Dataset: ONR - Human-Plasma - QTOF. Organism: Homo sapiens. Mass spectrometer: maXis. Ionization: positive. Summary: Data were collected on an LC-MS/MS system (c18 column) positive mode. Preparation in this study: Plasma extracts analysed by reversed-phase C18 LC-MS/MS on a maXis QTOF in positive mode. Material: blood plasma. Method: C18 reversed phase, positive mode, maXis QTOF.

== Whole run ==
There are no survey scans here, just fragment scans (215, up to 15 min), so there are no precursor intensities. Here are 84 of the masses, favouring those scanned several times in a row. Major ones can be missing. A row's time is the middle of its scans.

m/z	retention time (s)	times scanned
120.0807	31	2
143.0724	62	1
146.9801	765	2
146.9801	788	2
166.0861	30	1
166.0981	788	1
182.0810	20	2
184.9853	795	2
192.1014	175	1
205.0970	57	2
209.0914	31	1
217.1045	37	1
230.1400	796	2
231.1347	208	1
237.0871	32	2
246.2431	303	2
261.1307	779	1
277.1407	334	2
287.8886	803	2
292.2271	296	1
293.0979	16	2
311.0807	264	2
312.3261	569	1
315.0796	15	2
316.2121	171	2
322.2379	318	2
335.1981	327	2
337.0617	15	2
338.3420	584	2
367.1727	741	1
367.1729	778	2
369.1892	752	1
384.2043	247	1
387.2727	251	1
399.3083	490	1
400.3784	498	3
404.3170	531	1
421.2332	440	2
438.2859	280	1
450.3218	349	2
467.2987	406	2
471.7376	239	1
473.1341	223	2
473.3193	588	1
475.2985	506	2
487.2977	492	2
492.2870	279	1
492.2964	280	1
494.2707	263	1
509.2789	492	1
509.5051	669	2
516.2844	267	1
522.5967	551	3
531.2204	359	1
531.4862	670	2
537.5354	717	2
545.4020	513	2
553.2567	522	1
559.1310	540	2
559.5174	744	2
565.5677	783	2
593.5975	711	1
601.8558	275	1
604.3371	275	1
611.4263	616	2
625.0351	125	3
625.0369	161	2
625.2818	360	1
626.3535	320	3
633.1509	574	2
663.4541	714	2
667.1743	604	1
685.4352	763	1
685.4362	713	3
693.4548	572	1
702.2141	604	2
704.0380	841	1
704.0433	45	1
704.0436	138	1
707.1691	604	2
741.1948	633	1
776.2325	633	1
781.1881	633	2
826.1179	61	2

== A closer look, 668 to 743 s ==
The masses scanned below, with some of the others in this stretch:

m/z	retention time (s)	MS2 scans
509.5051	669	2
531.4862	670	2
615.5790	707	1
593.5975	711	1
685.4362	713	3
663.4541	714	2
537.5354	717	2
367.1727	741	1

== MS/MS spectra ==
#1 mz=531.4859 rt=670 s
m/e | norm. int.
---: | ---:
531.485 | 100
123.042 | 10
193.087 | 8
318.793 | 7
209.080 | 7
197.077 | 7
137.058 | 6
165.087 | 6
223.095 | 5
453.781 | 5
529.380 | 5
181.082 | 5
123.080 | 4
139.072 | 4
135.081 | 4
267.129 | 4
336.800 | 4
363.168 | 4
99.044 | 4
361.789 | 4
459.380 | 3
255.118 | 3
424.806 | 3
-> The ion is C32H64N2NaO2+. Another ion of the same compound would help confirm this.

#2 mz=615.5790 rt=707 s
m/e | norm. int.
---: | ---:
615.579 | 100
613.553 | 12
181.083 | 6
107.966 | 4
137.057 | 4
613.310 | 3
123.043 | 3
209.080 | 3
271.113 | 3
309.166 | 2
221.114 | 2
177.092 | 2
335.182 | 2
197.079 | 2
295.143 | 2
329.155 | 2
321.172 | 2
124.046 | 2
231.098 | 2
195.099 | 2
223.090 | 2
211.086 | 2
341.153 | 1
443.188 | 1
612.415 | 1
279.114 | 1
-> Tentative composition C38H76N2NaO2+. Another ion of the same compound would help confirm this.

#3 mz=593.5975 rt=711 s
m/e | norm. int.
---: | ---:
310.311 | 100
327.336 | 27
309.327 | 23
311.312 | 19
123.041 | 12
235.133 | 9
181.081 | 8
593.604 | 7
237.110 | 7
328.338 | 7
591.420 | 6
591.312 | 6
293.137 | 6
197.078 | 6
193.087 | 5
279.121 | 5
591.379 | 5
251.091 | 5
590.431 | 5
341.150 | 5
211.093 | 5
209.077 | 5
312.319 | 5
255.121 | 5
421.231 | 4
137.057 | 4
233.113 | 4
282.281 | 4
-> Tentatively CCCCCCCCCCCCCCCCCC(=O)NCCNC(=O)CCCCCCCCCCCCCCCCC or a related isomer (C38H76N2O2, [M+H]+). This scan alone may not settle the call.
Peaks: 309.327: C20H41N2+; 310.311: C20H40NO+; 327.336: C20H43N2O+; 593.604: precursor

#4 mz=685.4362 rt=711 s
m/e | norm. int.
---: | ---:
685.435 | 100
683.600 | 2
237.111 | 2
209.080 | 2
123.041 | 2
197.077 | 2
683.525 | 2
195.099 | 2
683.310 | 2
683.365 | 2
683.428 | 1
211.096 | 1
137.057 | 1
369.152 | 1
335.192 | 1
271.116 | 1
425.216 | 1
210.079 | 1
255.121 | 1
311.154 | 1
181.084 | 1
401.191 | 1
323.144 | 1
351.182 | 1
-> The ion is C42H63NaO4P+. Another ion of the same compound would help confirm this.

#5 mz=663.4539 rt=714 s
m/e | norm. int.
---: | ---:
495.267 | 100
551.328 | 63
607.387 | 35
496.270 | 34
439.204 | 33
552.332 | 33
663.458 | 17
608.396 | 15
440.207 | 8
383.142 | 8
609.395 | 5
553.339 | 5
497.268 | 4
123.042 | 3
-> [M+H]+, C42H63O4P, CC(C)(C)c1ccc(OP(=O)(Oc2ccc(C(C)(C)C)cc2C(C)(C)C)Oc2ccc(C(C)(C)C)cc2C(C)(C)C)c(C(C)(C)C)c1, Tris(2,4-di-tert-butylphenyl)phosphate [level 2]. (Organic acids and derivatives / Organic phosphoric acids and derivatives).
Peaks: 383.142: C22H24O4P+; 439.204: C26H32O4P+; 495.267: C30H40O4P+; 551.328: C34H48O4P+; 608.396: C38H57O4P+•; 663.458: precursor

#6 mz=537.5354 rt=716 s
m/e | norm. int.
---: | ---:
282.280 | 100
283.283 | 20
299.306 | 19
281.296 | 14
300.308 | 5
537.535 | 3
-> Tentatively N-[2-(hexadecanoylamino)ethyl]hexadecanamide, CCCCCCCCCCCCCCCC(=O)NCCNC(=O)CCCCCCCCCCCCCCC or a related isomer (C34H68N2O2, [M+H]+). Likely class: Fatty Acyls.
Peaks: 281.296: C18H37N2+; 282.280: C18H36NO+; 299.306: C18H39N2O+; 537.535: precursor

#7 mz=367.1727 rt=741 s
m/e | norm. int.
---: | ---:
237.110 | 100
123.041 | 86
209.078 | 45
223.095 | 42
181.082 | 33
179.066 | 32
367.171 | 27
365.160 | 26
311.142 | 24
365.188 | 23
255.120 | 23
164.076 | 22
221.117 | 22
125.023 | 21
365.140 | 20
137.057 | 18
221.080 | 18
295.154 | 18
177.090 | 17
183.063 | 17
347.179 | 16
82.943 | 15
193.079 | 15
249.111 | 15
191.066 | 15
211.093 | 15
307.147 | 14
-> Tentative composition C17H28NaO7+. This spectrum alone may not be enough to confirm it.
Peaks: 123.041: C5H8NaO2+; 125.023: C6H5O3+; 137.057: C6H10NaO2+; 177.090: C11H13O2+; 183.063: C7H12NaO4+; 209.078: C9H14NaO4+; 211.093: C9H16NaO4+; 221.117: C13H17O3+; 237.110: C11H18NaO4+; 249.111: C14H17O4+; 255.120: C11H20NaO5+; 295.154: C16H23O5+; 367.171: precursor

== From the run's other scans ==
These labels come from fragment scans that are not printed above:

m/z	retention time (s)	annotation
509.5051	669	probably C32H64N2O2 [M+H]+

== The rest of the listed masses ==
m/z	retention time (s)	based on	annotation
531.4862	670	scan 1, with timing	probably [M+Na]+ of the molecule that gives 509.5051 (C32H64N2O2)
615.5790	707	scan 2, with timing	probably [M+Na]+ of the molecule that gives 593.5975 (C38H76N2O2), usually a lab contaminant
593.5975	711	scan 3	tentatively CCCCCCCCCCCCCCCCCC(=O)NCCNC(=O)CCCCCCCCCCCCCCCCC or an isomer, C38H76N2O2 [M+H]+, usually a lab contaminant
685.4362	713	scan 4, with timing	probably [M+Na]+ of the molecule that gives 663.4541 (putatively Tris(2,4-di-tert-butylphenyl)phosphate), usually a lab contaminant
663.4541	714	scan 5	putatively Tris(2,4-di-tert-butylphenyl)phosphate, C42H63O4P [M+H]+, usually a lab contaminant
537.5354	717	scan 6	tentatively N-[2-(hexadecanoylamino)ethyl]hexadecanamide or an isomer, C34H68N2O2 [M+H]+, usually a lab contaminant
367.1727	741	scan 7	tentatively C17H28NaO7+

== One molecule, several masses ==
- At 669 s, 2 masses probably come from one molecule, C32H64N2O2: 509.5051 [M+H]+ and 531.4862 [M+Na]+.
- At 711 s, 2 masses probably come from one molecule, tentatively CCCCCCCCCCCCCCCCCC(=O)NCCNC(=O)CCCCCCCCCCCCCCCCC or an isomer (C38H76N2O2), usually a lab contaminant: 593.5975 [M+H]+ and 615.5790 [M+Na]+.
- At 714 s, 2 masses probably come from one molecule, putatively Tris(2,4-di-tert-butylphenyl)phosphate (C42H63O4P), usually a lab contaminant: 663.4541 [M+H]+ and 685.4362 [M+Na]+.